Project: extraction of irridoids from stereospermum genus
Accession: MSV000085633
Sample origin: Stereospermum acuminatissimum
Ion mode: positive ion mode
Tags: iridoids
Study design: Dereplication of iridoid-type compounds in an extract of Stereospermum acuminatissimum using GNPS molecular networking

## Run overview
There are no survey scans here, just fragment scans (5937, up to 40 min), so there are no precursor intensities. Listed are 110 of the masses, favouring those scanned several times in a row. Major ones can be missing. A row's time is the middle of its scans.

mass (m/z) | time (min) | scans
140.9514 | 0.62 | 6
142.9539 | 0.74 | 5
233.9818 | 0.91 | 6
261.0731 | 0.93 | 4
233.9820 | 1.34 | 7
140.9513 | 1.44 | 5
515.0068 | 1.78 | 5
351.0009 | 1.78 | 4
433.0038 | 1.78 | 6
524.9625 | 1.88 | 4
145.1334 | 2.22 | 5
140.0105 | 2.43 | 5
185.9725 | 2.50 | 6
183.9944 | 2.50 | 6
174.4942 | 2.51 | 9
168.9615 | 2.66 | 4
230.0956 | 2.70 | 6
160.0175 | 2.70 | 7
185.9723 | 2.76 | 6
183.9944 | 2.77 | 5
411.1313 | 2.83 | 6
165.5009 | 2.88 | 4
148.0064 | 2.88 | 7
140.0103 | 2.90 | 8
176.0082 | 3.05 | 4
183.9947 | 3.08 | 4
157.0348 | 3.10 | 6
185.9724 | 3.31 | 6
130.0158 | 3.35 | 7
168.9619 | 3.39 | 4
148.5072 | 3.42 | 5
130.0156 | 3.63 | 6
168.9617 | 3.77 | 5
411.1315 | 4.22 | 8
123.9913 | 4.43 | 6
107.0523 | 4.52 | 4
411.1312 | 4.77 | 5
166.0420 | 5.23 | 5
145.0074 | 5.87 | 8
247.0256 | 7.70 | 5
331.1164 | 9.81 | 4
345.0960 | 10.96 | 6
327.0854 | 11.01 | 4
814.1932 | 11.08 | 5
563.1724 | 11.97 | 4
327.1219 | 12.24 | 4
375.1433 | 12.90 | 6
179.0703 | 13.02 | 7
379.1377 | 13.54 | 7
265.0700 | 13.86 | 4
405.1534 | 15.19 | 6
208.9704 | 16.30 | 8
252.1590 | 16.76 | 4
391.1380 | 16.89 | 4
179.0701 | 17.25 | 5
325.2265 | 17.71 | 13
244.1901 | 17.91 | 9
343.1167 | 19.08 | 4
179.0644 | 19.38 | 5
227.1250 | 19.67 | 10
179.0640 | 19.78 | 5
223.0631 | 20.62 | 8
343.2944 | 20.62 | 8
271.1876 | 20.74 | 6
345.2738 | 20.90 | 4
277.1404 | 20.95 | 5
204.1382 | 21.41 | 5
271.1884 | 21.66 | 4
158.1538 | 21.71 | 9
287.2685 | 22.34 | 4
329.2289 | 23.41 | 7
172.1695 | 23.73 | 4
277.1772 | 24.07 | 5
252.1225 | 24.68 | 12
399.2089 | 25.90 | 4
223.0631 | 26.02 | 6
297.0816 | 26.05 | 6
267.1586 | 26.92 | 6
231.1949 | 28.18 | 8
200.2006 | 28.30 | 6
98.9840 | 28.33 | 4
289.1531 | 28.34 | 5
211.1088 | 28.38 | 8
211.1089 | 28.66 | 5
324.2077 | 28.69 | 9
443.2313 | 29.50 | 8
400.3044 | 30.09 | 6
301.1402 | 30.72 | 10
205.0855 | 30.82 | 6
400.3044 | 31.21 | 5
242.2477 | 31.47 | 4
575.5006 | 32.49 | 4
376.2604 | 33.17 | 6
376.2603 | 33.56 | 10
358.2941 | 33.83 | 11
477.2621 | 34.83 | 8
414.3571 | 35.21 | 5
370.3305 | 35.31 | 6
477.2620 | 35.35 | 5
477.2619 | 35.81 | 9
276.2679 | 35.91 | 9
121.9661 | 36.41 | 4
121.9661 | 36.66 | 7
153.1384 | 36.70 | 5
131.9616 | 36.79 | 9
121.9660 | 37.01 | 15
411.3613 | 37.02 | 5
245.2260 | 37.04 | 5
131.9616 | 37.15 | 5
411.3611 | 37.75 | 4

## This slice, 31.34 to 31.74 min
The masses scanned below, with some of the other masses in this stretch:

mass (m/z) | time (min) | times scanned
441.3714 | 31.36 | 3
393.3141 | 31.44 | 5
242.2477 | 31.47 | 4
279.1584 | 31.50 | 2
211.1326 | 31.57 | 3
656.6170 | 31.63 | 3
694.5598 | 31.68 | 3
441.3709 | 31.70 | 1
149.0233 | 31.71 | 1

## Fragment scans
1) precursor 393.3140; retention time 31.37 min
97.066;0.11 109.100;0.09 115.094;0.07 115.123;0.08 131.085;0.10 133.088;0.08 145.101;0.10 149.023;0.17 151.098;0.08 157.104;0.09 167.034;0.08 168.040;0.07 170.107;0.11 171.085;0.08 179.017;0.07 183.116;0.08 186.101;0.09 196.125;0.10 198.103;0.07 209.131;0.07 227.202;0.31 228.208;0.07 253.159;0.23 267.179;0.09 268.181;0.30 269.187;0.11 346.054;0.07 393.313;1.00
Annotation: Low-mass fragments fit 151.098 C7H11N4+, 145.101 C11H13+, 131.085 C10H11+, 115.123 C6H15N2+.

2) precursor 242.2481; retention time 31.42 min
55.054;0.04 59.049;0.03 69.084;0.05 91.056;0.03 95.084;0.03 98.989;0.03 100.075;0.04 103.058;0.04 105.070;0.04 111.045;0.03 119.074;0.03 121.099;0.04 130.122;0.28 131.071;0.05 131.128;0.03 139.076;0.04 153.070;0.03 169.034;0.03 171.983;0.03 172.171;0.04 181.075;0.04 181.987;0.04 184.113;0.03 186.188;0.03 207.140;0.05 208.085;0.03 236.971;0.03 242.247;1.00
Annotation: Tentative composition C15H32NO+. This scan alone may not settle the call.

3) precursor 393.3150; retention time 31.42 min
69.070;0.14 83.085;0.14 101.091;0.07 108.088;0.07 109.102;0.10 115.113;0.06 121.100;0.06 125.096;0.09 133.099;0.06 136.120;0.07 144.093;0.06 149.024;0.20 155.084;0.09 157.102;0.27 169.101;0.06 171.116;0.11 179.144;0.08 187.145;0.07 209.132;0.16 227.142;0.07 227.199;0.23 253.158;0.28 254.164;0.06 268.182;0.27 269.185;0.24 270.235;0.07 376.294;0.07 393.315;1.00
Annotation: Tentative composition C28H41O+. This scan alone may not settle the call.

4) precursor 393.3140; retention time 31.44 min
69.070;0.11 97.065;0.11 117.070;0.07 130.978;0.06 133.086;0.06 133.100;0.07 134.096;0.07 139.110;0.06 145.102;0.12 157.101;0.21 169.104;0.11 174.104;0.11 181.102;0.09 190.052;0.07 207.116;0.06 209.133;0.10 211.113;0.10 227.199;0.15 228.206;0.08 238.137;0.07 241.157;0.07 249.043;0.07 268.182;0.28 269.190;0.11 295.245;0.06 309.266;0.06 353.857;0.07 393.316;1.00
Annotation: Tentative composition C28H41O+.

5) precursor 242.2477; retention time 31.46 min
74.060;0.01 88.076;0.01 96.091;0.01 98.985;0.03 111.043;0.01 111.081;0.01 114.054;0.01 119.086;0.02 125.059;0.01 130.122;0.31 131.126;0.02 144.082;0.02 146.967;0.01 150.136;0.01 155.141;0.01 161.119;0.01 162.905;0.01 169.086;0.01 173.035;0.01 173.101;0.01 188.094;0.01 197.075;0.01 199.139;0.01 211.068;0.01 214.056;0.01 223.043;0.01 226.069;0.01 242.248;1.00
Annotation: Ion C15H32NO+, likely [M+H]+ of C15H31NO; structure open.
Ranked candidates for C15H31NO [M+H]+: N-octylheptanamide, CCCCCCCCNC(=O)CCCCCC, p=0.18; N-(6-methylheptyl)heptanamide, CCCCCCC(=O)NCCCCCC(C)C, p=0.04; none of these, p=0.78

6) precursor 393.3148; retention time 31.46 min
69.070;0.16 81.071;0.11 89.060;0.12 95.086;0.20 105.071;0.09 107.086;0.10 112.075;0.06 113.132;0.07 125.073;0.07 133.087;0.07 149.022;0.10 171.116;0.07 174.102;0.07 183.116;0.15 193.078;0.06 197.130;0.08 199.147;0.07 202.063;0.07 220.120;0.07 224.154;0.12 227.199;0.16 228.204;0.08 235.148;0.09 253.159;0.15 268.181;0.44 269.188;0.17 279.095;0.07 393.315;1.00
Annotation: Tentative composition C28H41O+. This scan alone may not settle the call.

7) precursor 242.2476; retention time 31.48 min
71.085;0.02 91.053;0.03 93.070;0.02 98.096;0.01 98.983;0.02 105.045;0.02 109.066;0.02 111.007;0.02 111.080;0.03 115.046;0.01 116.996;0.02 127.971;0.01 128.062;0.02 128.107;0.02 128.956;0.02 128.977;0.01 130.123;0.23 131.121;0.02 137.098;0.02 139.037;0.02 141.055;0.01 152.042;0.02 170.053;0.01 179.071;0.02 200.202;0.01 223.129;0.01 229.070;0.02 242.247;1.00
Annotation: Ion C15H32NO+, likely [M+H]+ of C15H31NO; structure open. This scan alone may not settle the call.
Ranked candidates for C15H31NO [M+H]+: N-octylheptanamide, CCCCCCCCNC(=O)CCCCCC, p=0.28; N-(6-methylheptyl)heptanamide, CCCCCCC(=O)NCCCCCC(C)C, p=0.10; none of these, p=0.62

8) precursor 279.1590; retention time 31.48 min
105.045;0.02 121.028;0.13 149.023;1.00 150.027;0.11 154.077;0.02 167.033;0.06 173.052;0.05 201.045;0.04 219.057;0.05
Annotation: Fragments: 167.033 C8H7O4+, 149.023 C8H5O3+, 121.028 C7H5O2+. Ion C16H23O4+, likely [M+H]+ of C16H22O4; structure open. Likely class: Benzene and substituted derivatives.
Ranked candidates for C16H22O4 [M+H]+: Octyl hydrogen phthalate, CCCCCCCCOC(=O)c1ccccc1C(=O)O, p=0.17; Diisobutyl phthalate, CC(C)COC(=O)c1ccccc1C(=O)OCC(C)C, p=0.08; Dibutyl phthalate, CCCCOC(=O)c1ccccc1C(=O)OCCCC, p=0.07; none of these, p=0.68

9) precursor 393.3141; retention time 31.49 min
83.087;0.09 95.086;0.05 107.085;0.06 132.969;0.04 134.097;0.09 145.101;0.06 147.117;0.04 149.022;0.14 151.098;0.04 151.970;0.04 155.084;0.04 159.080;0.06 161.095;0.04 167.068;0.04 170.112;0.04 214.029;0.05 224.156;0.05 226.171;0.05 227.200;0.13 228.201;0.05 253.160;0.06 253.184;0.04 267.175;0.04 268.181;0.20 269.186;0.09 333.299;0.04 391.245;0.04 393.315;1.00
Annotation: Tentative composition C28H41O+.

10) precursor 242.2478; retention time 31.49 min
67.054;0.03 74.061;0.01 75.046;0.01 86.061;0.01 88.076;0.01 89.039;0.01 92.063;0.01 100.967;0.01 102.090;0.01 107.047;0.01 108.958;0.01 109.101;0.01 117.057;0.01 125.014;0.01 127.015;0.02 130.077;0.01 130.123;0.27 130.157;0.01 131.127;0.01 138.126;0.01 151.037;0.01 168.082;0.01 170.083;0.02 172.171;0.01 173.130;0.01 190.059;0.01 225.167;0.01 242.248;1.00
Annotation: Ion C15H32NO+, likely [M+H]+ of C15H31NO; structure open.
Ranked candidates for C15H31NO [M+H]+: N-octylheptanamide, CCCCCCCCNC(=O)CCCCCC, p=0.38; N-(6-methylheptyl)heptanamide, CCCCCCC(=O)NCCCCCC(C)C, p=0.14; none of these, p=0.48

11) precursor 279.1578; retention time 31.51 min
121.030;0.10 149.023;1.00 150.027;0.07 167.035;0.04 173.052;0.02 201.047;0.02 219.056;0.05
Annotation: Ion C16H23O4+, likely [M+H]+ of C16H22O4; structure open. Likely class: Benzene and substituted derivatives.
Ranked candidates for C16H22O4 [M+H]+: Octyl hydrogen phthalate, CCCCCCCCOC(=O)c1ccccc1C(=O)O, p=0.29; Diisobutyl phthalate, CC(C)COC(=O)c1ccccc1C(=O)OCC(C)C, p=0.09; Dibutyl phthalate, CCCCOC(=O)c1ccccc1C(=O)OCCCC, p=0.06; none of these, p=0.56

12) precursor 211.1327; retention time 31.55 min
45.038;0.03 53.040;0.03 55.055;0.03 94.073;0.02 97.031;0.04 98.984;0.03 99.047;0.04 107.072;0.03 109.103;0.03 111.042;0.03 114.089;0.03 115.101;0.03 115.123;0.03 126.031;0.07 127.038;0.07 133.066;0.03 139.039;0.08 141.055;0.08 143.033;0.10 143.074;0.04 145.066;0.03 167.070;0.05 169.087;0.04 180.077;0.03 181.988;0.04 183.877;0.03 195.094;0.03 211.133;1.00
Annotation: Tentative composition C12H19O3+. This scan alone may not settle the call.

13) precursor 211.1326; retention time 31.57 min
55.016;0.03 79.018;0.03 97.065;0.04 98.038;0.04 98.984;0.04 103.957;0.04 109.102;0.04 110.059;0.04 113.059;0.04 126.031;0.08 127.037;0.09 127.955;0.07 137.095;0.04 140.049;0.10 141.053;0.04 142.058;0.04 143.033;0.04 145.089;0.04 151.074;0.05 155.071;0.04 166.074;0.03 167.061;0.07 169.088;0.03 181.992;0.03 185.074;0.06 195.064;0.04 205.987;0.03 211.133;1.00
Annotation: Tentative composition C12H19O3+. This scan alone may not settle the call.

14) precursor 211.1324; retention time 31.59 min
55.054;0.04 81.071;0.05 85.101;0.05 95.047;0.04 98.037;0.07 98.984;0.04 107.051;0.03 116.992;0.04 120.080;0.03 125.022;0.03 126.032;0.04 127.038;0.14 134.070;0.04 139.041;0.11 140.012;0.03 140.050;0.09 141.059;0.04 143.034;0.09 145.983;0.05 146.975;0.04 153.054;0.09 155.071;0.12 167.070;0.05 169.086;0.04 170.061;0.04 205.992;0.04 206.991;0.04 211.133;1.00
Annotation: Losses from the precursor: C3H6 to 169.086, C4H8 to 155.071. Low-mass fragments fit 153.054 C8H9O3+, 85.101 C6H13+.

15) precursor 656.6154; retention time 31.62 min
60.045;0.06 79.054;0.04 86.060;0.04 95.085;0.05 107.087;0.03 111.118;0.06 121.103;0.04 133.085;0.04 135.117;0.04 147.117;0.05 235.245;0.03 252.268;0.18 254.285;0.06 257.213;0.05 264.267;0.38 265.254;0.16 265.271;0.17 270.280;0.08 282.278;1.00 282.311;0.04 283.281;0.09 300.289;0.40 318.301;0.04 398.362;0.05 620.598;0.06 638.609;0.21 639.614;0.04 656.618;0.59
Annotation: Ion C40H82NO5+, likely [M+H]+ of C40H81NO5; structure open.

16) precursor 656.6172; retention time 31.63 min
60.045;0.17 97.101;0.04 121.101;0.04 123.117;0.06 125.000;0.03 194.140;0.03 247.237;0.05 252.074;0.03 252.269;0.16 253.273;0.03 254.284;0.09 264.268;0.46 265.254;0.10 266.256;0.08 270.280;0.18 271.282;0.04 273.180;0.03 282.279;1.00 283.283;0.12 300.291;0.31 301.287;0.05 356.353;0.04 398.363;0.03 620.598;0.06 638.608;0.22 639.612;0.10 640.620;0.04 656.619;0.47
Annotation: Ion C40H82NO5+, likely [M+H]+ of C40H81NO5; structure open.

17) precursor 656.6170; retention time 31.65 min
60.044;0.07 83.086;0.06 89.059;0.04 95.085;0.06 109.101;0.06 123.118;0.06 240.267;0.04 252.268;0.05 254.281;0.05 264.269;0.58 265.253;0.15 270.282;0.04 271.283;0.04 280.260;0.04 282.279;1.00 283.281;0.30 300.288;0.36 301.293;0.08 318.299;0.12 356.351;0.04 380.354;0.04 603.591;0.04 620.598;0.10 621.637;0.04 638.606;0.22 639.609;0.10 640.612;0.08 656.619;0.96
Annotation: Fragment formulas: 282.279 C18H36NO+, 264.269 C18H34N+. Ion C40H82NO5+, likely [M+H]+ of C40H81NO5; structure open.

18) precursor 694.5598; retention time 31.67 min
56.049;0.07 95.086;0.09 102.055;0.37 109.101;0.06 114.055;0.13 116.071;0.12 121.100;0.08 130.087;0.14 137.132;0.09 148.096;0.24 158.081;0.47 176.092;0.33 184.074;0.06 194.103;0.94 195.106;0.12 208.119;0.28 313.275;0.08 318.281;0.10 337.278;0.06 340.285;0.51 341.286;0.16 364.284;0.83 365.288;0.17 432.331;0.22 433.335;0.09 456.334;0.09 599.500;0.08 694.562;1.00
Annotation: Formula candidates: C41H76NO7+ 0.88. The first would be C41H75NO7 as [M+H]+. Low-mass fragments fit 148.096 C6H14NO3+, 137.132 C10H17+, 130.087 C6H12NO2+, 114.055 C5H8NO2+, 102.055 C4H8NO2+.

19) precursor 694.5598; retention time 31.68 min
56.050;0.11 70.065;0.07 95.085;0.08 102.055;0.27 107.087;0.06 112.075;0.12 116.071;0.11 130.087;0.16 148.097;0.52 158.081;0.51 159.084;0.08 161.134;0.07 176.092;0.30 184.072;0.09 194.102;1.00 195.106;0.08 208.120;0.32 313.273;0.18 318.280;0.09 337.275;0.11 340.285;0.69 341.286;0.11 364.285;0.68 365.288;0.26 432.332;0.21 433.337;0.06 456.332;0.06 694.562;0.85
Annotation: Low-mass fragments fit 158.081 C7H12NO3+, 148.097 C6H14NO3+, 112.075 C6H10NO+, 102.055 C4H8NO2+, 56.050 C3H6N+.

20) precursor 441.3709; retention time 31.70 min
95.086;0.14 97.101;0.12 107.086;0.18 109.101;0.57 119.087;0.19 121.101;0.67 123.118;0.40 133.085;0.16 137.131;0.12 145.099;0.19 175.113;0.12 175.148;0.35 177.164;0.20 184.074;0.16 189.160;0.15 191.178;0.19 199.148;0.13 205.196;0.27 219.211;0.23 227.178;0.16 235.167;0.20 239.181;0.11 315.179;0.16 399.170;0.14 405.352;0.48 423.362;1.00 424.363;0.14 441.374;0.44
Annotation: Composition C30H49O2+; not identified further.

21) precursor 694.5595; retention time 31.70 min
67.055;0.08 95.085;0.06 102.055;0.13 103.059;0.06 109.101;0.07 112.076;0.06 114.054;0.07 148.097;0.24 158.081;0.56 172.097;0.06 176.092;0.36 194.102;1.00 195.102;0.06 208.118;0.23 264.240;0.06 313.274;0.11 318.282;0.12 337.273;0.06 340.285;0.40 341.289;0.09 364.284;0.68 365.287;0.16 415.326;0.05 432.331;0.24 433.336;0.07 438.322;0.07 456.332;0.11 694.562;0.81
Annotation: Formula candidates: C41H76NO7+ 0.87. The first would be C41H75NO7 as [M+H]+. Low-mass fragments fit 158.081 C7H12NO3+, 148.097 C6H14NO3+, 109.101 C8H13+, 102.055 C4H8NO2+, 67.055 C5H7+.

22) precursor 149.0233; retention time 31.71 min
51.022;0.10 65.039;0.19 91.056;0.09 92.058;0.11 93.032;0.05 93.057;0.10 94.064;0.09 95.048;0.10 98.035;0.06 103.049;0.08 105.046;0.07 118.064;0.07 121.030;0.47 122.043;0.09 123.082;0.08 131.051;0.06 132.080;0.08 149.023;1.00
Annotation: Tentative composition C8H5O3+.

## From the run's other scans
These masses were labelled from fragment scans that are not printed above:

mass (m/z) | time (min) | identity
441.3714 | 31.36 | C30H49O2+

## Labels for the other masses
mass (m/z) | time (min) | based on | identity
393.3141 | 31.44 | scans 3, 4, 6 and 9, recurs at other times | tentatively C28H41O+ (perhaps background, or a peak's tail)
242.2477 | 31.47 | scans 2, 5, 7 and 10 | probably C15H31NO [M+H]+
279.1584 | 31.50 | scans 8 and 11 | probably C16H22O4 [M+H]+
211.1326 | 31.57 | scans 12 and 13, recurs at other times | tentatively C12H19O3+ (perhaps background, or a peak's tail)
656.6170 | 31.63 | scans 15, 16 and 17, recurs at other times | probably C40H81NO5 [M+H]+ (perhaps background, or a peak's tail)
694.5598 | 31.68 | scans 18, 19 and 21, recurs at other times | unlabelled (perhaps background, or a peak's tail)
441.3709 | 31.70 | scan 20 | C30H49O2+
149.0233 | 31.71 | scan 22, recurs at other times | tentatively C8H5O3+ (perhaps background, or a peak's tail)